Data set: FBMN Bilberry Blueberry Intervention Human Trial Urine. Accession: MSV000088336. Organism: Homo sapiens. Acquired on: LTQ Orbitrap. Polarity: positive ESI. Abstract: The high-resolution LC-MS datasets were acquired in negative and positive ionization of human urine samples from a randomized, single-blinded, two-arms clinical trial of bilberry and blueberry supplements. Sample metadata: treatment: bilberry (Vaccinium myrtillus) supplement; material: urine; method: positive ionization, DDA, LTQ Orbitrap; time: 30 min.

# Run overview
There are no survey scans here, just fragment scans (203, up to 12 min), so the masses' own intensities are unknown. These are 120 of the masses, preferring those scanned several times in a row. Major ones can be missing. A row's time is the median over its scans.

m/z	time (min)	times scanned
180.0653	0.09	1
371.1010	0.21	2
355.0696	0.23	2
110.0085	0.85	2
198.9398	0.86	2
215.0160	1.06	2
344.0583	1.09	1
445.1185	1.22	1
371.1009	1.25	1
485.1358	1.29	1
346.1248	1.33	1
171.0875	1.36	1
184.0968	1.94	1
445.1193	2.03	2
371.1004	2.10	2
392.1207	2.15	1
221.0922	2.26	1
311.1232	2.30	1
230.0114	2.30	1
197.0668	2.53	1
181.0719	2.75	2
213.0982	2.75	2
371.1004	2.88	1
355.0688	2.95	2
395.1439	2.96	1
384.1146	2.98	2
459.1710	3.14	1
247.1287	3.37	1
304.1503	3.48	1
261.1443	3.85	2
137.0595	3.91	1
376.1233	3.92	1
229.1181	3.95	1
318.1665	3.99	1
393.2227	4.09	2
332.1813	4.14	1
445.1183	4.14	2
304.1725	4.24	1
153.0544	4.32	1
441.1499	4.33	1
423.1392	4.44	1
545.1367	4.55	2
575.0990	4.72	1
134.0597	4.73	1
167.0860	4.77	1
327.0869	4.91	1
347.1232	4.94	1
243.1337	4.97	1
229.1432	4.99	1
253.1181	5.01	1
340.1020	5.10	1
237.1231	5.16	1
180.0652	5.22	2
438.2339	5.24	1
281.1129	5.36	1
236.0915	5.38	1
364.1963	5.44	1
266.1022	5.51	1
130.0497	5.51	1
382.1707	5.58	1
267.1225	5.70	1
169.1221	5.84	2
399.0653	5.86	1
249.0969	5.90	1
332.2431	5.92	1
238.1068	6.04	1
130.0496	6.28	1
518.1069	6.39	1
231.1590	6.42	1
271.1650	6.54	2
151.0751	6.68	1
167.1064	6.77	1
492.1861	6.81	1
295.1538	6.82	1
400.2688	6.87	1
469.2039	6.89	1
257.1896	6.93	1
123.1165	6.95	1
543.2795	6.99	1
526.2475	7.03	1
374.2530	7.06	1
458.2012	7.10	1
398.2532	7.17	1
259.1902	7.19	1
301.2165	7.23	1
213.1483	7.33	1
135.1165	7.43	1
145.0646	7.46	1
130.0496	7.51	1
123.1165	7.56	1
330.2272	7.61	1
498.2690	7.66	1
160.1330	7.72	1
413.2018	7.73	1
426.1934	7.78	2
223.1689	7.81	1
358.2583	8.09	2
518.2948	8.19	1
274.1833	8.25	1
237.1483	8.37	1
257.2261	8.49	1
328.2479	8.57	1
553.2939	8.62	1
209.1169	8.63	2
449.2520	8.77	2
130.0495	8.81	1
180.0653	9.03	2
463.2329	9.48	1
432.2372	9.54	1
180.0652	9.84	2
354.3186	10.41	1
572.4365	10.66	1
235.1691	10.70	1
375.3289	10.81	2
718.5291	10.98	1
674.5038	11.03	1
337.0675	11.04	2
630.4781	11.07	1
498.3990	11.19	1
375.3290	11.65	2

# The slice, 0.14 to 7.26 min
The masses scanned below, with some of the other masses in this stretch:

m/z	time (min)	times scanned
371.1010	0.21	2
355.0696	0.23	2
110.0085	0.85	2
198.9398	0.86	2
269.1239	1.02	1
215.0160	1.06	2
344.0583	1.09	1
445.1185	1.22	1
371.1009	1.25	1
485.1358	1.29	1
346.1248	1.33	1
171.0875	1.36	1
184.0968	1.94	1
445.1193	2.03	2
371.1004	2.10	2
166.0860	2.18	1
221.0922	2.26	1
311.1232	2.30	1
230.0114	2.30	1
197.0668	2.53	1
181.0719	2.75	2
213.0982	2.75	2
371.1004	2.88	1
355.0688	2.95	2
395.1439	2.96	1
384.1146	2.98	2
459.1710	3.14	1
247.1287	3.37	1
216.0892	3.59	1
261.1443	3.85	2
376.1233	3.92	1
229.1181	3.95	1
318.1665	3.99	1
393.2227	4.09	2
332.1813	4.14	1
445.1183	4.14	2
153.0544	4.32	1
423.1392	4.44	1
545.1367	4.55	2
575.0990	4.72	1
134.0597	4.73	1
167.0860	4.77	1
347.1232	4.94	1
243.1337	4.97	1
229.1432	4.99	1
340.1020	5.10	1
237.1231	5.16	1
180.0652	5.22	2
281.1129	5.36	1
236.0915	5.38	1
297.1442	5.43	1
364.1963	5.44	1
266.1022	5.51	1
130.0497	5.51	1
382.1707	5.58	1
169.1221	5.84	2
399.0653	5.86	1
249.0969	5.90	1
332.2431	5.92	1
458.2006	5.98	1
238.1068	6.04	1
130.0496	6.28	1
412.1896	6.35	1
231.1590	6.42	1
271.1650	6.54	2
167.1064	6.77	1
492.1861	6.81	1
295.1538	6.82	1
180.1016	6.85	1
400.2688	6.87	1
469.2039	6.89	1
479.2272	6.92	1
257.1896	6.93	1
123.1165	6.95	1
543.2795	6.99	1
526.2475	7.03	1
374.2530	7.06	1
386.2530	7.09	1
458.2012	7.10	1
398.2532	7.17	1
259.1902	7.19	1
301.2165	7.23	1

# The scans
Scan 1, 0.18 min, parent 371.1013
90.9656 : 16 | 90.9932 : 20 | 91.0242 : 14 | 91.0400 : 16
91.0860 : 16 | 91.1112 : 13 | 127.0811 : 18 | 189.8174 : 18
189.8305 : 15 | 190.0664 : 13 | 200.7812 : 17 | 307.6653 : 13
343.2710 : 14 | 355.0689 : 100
No annotation.

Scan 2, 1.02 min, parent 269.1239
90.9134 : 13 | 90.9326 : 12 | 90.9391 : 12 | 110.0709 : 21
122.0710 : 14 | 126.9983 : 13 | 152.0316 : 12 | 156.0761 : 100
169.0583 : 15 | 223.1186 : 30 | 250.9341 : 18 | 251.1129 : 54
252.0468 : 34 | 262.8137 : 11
C11H17N4O4+; most likely C11H16N4O4 as [M+H]+. No structure assigned. Confidence 0.96.
Assigned peaks: 251.1129 C11H15N4O3+ (loss of H2O); 223.1186 C10H15N4O2+ (loss of CH2O2); 156.0761 C6H10N3O2+; 152.0316 C5H4N4O2+•; 122.0710 C6H8N3+; 110.0709 C5H8N3+
Structure candidates for C11H16N4O4 [M+H]+, most likely first: 0.31 N-Acetyl-L-carnosine, CC(=O)NCCC(=O)NC(Cc1cnc[nH]1)C(=O)O; 0.22 Hydroxyprolyl-Histidine, O=C(O)C(Cc1cnc[nH]1)NC(=O)C1CC(O)CN1; 0.47 not listed

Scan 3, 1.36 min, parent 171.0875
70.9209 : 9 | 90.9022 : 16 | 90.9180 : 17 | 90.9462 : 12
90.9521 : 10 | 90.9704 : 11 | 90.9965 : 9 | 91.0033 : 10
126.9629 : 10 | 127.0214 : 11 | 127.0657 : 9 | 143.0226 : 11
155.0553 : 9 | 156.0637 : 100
The ion is C6H11N4O2+. Confidence 0.93.
Assigned peaks: 156.0637 C5H8N4O2+•; 155.0553 C5H7N4O2+ (loss of CH4)

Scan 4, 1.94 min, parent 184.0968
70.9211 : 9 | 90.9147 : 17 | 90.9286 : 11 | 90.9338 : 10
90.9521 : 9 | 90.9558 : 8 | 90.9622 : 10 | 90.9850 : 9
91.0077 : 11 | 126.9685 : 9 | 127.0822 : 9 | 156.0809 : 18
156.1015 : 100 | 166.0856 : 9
The ion is C9H14NO3+. Confidence 0.94.
Assigned peaks: 166.0856 C9H12NO2+ (loss of H2O); 156.1015 C8H14NO2+ (loss of CO)

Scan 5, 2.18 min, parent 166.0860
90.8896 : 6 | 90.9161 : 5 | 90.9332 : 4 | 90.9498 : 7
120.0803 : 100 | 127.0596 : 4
C9H12NO2+; most likely C9H11NO2 as [M+H]+. No structure assigned. Confidence 0.98.
Assigned peaks: 120.0803 C8H10N+ (loss of CH2O2)
Structure candidates for C9H11NO2 [M+H]+, most likely first: 0.32 Phenylalanine, NC(Cc1ccccc1)C(=O)O; 0.68 not listed

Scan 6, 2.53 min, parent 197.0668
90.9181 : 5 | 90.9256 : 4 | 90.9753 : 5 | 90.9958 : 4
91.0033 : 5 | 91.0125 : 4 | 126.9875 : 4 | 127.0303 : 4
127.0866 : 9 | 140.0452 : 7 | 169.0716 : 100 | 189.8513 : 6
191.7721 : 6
C7H9N4O3+; most likely C7H8N4O3 as [M+H]+. No structure assigned. Confidence 0.96.
Assigned peaks: 169.0716 C6H9N4O2+ (loss of CO); 140.0452 C5H6N3O2+ (loss of C2H3NO)
Structure candidates for C7H8N4O3 [M+H]+, most likely first: 0.49 1,3-dimethyluric acid, Cn1c(=O)c2[nH]c(=O)[nH]c2n(C)c1=O; 0.06 1,7-dimethyluric acid, Cn1c(=O)[nH]c2[nH]c(=O)n(C)c2c1=O; 0.05 6,8-dihydroxy-3,7-dimethylpurin-2-one, Cn1c(=O)[nH]c(=O)c2c1[nH]c(=O)n2C; 0.40 not listed

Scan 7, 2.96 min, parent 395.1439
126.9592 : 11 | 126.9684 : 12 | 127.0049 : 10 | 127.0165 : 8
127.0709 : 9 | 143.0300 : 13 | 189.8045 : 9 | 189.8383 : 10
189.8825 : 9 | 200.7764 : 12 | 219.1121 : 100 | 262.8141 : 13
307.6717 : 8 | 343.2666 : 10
Precursor loses C6H8O6 to 219.1121.

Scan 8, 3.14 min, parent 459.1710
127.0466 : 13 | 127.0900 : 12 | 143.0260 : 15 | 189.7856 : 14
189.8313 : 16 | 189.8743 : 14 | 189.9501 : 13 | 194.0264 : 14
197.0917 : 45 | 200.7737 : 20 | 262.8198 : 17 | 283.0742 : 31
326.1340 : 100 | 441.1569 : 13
Unknown.

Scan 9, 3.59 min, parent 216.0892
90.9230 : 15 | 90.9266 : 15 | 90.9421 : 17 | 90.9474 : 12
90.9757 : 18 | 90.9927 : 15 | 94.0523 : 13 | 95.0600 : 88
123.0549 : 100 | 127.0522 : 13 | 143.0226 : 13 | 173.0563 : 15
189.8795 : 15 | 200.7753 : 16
No annotation.

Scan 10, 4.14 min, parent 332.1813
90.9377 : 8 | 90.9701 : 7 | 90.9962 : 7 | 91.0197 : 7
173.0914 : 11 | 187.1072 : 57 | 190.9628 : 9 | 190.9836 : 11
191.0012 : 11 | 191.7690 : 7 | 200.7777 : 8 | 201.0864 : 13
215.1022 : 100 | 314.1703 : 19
The ion is C14H26N3O6+. Confidence 0.92.
Assigned peaks: 314.1703 C14H24N3O5+ (loss of H2O); 215.1022 C9H15N2O4+; 201.0864 C8H13N2O4+; 187.1072 C8H15N2O3+; 173.0914 C7H13N2O3+

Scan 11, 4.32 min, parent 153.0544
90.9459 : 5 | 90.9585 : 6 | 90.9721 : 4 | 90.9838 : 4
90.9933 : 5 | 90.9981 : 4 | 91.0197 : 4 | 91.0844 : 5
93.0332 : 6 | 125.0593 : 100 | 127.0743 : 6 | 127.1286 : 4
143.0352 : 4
The ion is C8H9O3+. Confidence 1.00.
Assigned peaks: 125.0593 C7H9O2+ (loss of CO); 93.0332 C6H5O+ (loss of C2H4O2)
Structure candidates for C8H8O3 [M+H]+, most likely first: 0.24 Vanillin, COc1cc(C=O)ccc1O; 0.76 not listed

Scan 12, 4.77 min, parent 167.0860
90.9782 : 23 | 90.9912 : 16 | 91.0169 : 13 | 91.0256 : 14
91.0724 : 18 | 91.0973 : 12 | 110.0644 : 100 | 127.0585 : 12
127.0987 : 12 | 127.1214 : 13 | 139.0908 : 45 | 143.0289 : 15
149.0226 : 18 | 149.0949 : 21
Precursor loses CO to 139.0908.

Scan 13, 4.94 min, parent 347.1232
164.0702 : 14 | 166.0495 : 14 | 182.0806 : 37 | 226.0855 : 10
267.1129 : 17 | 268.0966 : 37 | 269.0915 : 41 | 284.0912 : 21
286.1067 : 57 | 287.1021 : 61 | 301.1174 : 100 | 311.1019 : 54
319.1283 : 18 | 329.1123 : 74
C17H19N2O6+; most likely C17H18N2O6 as [M+H]+. No structure assigned. Confidence 0.77.
Assigned peaks: 329.1123 C17H17N2O5+ (loss of H2O); 319.1283 C16H19N2O5+ (loss of CO); 311.1019 C17H15N2O4+ (loss of 2 H2O); 301.1174 C16H17N2O4+ (loss of CH2O2); 287.1021 C15H15N2O4+ (loss of C2H4O2); 286.1067 C16H16NO4+ (loss of CH3NO2); 284.0912 C16H14NO4+ (loss of CH5NO2); 269.0915 C15H13N2O3+ (loss of C2H6O3); 268.0966 C16H14NO3+ (loss of CH5NO3); 267.1129 C16H15N2O2+ (loss of CH4O4); 226.0855 C14H12NO2+; 182.0806 C9H12NO3+; 166.0495 C8H8NO3+; 164.0702 C9H10NO2+

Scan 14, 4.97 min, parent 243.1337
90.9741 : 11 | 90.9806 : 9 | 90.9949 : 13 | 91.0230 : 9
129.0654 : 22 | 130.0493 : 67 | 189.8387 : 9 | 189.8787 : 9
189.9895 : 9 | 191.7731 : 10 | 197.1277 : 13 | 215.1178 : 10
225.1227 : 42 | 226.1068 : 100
The ion is C11H19N2O4+. Confidence 0.99.
Assigned peaks: 226.1068 C11H16NO4+ (loss of NH3); 225.1227 C11H17N2O3+ (loss of H2O); 197.1277 C10H17N2O2+ (loss of CH2O2); 130.0493 C5H8NO3+; 129.0654 C5H9N2O2+

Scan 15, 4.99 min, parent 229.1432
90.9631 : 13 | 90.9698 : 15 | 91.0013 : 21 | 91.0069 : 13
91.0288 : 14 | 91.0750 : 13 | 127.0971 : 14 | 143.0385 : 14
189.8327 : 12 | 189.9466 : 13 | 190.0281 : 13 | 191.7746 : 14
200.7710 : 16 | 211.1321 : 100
C12H21O4+; most likely C12H20O4 as [M+H]+. No structure assigned. Some main peaks are unassigned, so the spectrum may be mixed.

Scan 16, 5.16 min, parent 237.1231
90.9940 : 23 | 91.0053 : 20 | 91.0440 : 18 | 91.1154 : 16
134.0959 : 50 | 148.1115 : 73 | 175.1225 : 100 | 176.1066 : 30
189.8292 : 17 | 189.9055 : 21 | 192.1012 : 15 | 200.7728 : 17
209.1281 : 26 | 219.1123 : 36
The ion is C12H17N2O3+. Confidence 0.95.
Assigned peaks: 219.1123 C12H15N2O2+ (loss of H2O); 209.1281 C11H17N2O2+ (loss of CO); 192.1012 C11H14NO2+ (loss of CH3NO); 176.1066 C11H14NO+ (loss of CH3NO2); 175.1225 C11H15N2+ (loss of CH2O3); 148.1115 C10H14N+ (loss of C2H3NO3); 134.0959 C9H12N+

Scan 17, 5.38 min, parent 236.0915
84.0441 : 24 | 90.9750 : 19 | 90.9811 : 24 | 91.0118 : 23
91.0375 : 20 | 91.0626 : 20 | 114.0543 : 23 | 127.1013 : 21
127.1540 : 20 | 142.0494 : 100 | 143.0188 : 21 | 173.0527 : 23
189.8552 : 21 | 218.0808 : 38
Best ion formula, uncertain: C12H14NO4+.

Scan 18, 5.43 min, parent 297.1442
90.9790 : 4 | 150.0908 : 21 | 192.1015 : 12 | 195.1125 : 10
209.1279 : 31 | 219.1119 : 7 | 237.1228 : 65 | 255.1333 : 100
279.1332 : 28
C14H21N2O5+; most likely C14H20N2O5 as [M+H]+. No structure assigned. Confidence 0.95. Class: Carboxylic acids and derivatives.
Assigned peaks: 279.1332 C14H19N2O4+ (loss of H2O); 255.1333 C12H19N2O4+ (loss of C2H2O); 237.1228 C12H17N2O3+ (loss of C2H4O2); 219.1119 C12H15N2O2+ (loss of C2H6O3); 209.1279 C11H17N2O2+ (loss of C3H4O3); 195.1125 C10H15N2O2+; 192.1015 C11H14NO2+; 150.0908 C9H12NO+

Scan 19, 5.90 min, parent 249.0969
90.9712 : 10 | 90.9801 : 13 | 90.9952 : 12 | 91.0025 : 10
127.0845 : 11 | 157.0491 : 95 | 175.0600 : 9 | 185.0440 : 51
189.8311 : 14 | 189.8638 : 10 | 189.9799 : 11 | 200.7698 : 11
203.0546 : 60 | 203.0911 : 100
C10H17O7+; most likely C10H16O7 as [M+H]+. No structure assigned. Confidence 0.75.
Assigned peaks: 203.0911 C9H15O5+ (loss of CH2O2); 203.0546 C8H11O6+ (loss of C2H6O); 185.0440 C8H9O5+; 175.0600 C7H11O5+ (loss of C3H6O2); 157.0491 C7H9O4+ (loss of C3H8O3); 91.0025 C2H3O4+

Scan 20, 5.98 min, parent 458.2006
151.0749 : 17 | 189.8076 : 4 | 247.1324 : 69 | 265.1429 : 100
C21H32NO10+; most likely C21H28O10 as [M+NH4]+. No structure assigned. Confidence 0.95. Class: Organooxygen compounds.
Assigned peaks: 265.1429 C15H21O4+; 247.1324 C15H19O3+; 151.0749 C9H11O2+
Structure candidates for C21H28O10 [M+NH4]+, most likely first: 0.11 gamma-CEHC glucuronide, Cc1c(OC2OC(C(=O)O)C(O)C(O)C2O)cc2c(c1C)OC(C)(CCC(=O)O)CC2; 0.89 not listed

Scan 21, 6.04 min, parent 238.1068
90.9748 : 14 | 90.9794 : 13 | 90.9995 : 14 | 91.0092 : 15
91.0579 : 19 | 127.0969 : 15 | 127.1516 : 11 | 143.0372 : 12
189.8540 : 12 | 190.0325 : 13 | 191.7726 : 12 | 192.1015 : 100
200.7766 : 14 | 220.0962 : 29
Best ion formula, uncertain: C12H16NO4+. Some main peaks are unassigned, so the spectrum may be mixed.

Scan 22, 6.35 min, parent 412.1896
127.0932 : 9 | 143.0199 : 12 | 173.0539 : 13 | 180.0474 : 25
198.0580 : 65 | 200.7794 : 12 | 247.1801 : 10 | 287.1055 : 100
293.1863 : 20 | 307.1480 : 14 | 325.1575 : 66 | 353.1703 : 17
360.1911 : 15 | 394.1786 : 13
Best ion formula, uncertain: C19H30N3O5S+. Confidence 0.65.
Assigned peaks: 394.1786 C19H28N3O4S+ (loss of H2O); 360.1911 C19H26N3O4+; 325.1575 C16H25N2O3S+ (loss of C3H5NO2); 293.1863 C16H25N2O3+; 287.1055 C12H19N2O4S+; 247.1801 C15H23N2O+; 198.0580 C9H12NO2S+; 180.0474 C9H10NOS+
Structure candidates for C19H29N3O5S [M+H]+, most likely first: 0.06 COc1ccc(S(=O)(=O)N2CCN(C(=O)NC3CCCCC3)CC2)cc1OC; 0.04 CCOC(=O)NCCCc1ccc(S(=O)(=O)NC(=O)NC2CCCCC2)cc1 (in silico); 0.90 not listed

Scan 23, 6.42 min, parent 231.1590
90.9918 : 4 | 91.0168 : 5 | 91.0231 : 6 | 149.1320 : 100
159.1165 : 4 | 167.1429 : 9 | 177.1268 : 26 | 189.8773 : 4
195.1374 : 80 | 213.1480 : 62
C12H23O4+; most likely C12H22O4 as [M+H]+. No structure assigned. Confidence 0.97.
Assigned peaks: 213.1480 C12H21O3+ (loss of H2O); 195.1374 C12H19O2+ (loss of 2 H2O); 177.1268 C12H17O+ (loss of 3 H2O); 167.1429 C11H19O+ (loss of CH2O2 + H2O); 159.1165 C12H15+; 149.1320 C11H17+

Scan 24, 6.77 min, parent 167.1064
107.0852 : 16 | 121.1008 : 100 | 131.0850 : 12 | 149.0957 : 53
C10H15O2+; most likely C10H14O2 as [M+H]+. No structure assigned. Confidence 0.97.
Assigned peaks: 149.0957 C10H13O+ (loss of H2O); 131.0850 C10H11+ (loss of 2 H2O); 121.1008 C9H13+ (loss of CH2O2); 107.0852 C8H11+ (loss of C2H4O2)

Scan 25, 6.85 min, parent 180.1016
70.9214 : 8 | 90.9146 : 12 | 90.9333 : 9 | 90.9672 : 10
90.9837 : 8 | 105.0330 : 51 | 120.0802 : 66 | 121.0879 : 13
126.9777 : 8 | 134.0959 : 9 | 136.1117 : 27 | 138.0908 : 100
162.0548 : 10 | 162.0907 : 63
C10H14NO2+; most likely C10H13NO2 as [M+H]+. No structure assigned. Confidence 0.98.
Assigned peaks: 162.0907 C10H12NO+ (loss of H2O); 138.0908 C8H12NO+ (loss of C2H2O); 136.1117 C9H14N+ (loss of CO2); 134.0959 C9H12N+ (loss of CH2O2); 121.0879 C8H11N+•; 120.0802 C8H10N+ (loss of C2H4O2); 105.0330 C7H5O+ (loss of C3H9NO)
Structure candidates for C10H13NO2 [M+H]+, most likely first: 0.10 phenacetin, CCOc1ccc(NC(C)=O)cc1; 0.90 not listed

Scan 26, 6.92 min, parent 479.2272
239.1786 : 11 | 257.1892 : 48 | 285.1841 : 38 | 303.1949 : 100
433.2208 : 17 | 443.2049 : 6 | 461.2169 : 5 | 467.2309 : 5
The ion is C25H35O9+. Confidence 0.99.
Assigned peaks: 461.2169 C25H33O8+ (loss of H2O); 443.2049 C25H31O7+ (loss of 2 H2O); 433.2208 C24H33O7+ (loss of CH2O2); 303.1949 C19H27O3+; 285.1841 C19H25O2+; 257.1892 C18H25O+; 239.1786 C18H23+
Structure candidates for C25H34O9 [M+H]+, most likely first: 0.20 4-Hadg, CC12CCC3C(CCC4=C(OC5OC(C(=O)O)C(O)C(O)C5O)C(=O)CCC43C)C1CCC2=O; 0.80 not listed

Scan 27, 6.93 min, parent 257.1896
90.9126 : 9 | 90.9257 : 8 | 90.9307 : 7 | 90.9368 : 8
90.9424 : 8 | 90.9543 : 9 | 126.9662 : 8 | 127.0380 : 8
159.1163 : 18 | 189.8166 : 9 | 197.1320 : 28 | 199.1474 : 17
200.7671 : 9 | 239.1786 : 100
The ion is C18H25O+. Confidence 0.97.
Assigned peaks: 239.1786 C18H23+ (loss of H2O); 199.1474 C15H19+ (loss of C3H6O); 197.1320 C15H17+ (loss of C3H8O); 159.1163 C12H15+ (loss of C6H10O)
Structure candidates for C18H24O [M+H]+, most likely first: 0.13 CC12CCC3C4=C(CC=CC4)CCC3C1CCC2=O; 0.10 CC12CCC3C(C=C4C=CCCC43C)C1CCC2=O; 0.77 not listed

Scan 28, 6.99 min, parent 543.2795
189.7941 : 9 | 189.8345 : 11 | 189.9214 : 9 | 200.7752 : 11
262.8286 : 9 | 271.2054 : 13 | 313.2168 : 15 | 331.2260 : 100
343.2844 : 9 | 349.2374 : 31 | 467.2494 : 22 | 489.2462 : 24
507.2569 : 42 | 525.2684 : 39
The ion is C27H43O11+. Confidence 0.99.
Assigned peaks: 525.2684 C27H41O10+ (loss of H2O); 507.2569 C27H39O9+ (loss of 2 H2O); 489.2462 C27H37O8+ (loss of 3 H2O); 349.2374 C21H33O4+; 343.2844 C20H39O4+; 331.2260 C21H31O3+; 271.2054 C19H27O+
Structure candidates for C27H42O11 [M+H]+, most likely first: 0.28 Cortolone-3-glucuronide, CC12CC(OC3OC(C(=O)O)C(O)C(O)C3O)CCC1CCC1C2C(=O)CC2(C)C1CCC2(O)C(O)CO; 0.17 CC12CCC(OC3OC(C(=O)O)C(O)C(O)C3O)CC1CCC1C2C(=O)CC2(C)C1CCC2(O)C(O)CO; 0.55 not listed

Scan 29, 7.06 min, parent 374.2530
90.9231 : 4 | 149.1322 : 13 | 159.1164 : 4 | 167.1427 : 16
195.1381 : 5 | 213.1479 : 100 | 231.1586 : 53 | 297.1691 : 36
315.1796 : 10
The ion is C19H36NO6+. Confidence 1.00.
Assigned peaks: 315.1796 C16H27O6+ (loss of C3H9N); 297.1691 C16H25O5+; 231.1586 C12H23O4+; 213.1479 C12H21O3+; 195.1381 C12H19O2+; 167.1427 C11H19O+; 159.1164 C12H15+; 149.1322 C11H17+

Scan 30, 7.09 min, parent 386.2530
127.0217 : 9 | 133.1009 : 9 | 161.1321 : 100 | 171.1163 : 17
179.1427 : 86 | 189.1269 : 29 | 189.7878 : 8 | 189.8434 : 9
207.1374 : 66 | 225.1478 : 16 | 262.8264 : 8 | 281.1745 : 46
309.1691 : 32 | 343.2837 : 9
The ion is C20H36NO6+. Confidence 0.99.
Assigned peaks: 309.1691 C17H25O5+; 281.1745 C16H25O4+; 225.1478 C13H21O3+; 207.1374 C13H19O2+; 189.1269 C13H17O+; 179.1427 C12H19O+; 171.1163 C13H15+; 161.1321 C12H17+; 133.1009 C10H13+

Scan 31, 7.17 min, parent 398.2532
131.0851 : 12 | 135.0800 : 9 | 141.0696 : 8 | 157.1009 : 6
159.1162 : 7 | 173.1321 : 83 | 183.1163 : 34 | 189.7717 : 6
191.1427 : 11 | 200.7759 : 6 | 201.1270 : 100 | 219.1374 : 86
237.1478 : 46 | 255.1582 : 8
The ion is C21H36NO6+. Confidence 0.98. Class: Fatty Acyls.
Assigned peaks: 255.1582 C14H23O4+; 237.1478 C14H21O3+; 219.1374 C14H19O2+; 201.1270 C14H17O+; 191.1427 C13H19O+; 183.1163 C14H15+; 173.1321 C13H17+; 159.1162 C12H15+; 157.1009 C12H13+; 141.0696 C11H9+; 135.0800 C9H11O+; 131.0851 C10H11+

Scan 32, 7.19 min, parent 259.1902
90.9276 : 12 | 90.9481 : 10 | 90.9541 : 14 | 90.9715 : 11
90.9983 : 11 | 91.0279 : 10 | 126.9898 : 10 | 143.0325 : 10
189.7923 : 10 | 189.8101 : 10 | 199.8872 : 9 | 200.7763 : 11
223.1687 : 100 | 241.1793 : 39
The ion is C14H27O4+. Confidence 0.92.
Assigned peaks: 241.1793 C14H25O3+ (loss of H2O); 223.1687 C14H23O2+ (loss of 2 H2O)
Structure candidates for C14H26O4 [M+H]+, most likely first: 0.04 Ochracine B, CC(O)C1(O)CCC(C)(C)C(=CCC(O)CO)C1; 0.03 CCC(O)(CC)C1(C)CCC(C(=O)O)C(C)(C)O1; 0.93 not listed

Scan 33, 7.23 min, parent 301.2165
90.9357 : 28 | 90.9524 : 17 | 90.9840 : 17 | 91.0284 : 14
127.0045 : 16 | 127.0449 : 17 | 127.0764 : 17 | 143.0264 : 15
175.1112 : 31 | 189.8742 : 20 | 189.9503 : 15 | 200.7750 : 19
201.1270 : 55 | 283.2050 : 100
Best ion formula, uncertain: C20H29O2+. Some main peaks are unassigned, so the spectrum may be mixed.

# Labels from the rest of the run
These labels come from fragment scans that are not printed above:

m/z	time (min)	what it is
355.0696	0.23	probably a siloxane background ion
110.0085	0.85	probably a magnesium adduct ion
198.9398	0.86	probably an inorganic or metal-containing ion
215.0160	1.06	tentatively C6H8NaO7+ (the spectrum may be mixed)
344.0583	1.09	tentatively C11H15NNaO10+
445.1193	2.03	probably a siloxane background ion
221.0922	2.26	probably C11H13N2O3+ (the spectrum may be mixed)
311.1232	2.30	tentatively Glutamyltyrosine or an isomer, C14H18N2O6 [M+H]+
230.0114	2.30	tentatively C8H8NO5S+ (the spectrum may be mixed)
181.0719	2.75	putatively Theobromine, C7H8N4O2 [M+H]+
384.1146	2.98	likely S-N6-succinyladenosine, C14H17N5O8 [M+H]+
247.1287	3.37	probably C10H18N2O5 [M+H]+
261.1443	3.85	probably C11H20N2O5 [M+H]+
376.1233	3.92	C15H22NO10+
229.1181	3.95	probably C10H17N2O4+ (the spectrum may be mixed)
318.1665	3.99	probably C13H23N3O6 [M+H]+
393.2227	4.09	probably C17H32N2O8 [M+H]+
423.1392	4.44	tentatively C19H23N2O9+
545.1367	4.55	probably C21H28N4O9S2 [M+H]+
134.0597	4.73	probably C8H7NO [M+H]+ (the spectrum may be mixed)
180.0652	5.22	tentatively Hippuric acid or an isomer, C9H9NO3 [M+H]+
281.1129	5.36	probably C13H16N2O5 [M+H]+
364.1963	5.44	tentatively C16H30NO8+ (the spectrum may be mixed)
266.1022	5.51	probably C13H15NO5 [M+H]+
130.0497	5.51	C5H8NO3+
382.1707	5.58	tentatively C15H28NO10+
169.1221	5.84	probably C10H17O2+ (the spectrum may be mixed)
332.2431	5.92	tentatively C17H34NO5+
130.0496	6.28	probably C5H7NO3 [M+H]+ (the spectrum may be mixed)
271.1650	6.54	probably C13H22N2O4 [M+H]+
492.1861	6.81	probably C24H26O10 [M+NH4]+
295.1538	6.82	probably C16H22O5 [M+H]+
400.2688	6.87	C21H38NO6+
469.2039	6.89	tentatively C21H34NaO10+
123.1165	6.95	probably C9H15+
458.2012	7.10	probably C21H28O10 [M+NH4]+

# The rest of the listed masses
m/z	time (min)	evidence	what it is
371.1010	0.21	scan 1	unknown
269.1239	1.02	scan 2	probably C11H16N4O4 [M+H]+
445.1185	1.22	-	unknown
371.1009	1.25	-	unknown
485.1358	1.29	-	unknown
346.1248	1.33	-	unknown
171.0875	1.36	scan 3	C6H11N4O2+
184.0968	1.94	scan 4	C9H14NO3+
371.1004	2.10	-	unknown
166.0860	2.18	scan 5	probably C9H11NO2 [M+H]+
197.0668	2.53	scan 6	probably C7H8N4O3 [M+H]+
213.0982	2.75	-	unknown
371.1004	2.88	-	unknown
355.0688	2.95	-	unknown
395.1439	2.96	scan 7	unknown
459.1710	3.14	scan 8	unknown
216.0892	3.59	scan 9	unknown
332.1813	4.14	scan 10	C14H26N3O6+
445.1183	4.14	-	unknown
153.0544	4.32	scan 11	C8H9O3+
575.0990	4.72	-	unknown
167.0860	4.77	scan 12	unknown
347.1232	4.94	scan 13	probably C17H18N2O6 [M+H]+
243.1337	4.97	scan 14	C11H19N2O4+
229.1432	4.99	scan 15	probably C12H20O4 [M+H]+ (the spectrum may be mixed)
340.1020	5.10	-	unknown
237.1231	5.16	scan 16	C12H17N2O3+
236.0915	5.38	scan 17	tentatively C12H14NO4+
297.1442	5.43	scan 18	probably C14H20N2O5 [M+H]+
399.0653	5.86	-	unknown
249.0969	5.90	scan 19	probably C10H16O7 [M+H]+
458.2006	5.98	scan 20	probably C21H28O10 [M+NH4]+
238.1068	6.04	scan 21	tentatively C12H16NO4+ (the spectrum may be mixed)
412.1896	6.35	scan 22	tentatively C19H30N3O5S+
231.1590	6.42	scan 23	probably C12H22O4 [M+H]+
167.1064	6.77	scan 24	probably C10H14O2 [M+H]+
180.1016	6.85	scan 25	probably C10H13NO2 [M+H]+
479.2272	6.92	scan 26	C25H35O9+
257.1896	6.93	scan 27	C18H25O+
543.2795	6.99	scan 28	C27H43O11+
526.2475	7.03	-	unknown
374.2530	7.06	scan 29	C19H36NO6+
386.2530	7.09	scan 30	C20H36NO6+
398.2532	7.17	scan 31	C21H36NO6+
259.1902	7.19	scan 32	C14H27O4+
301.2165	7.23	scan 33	tentatively C20H29O2+ (the spectrum may be mixed)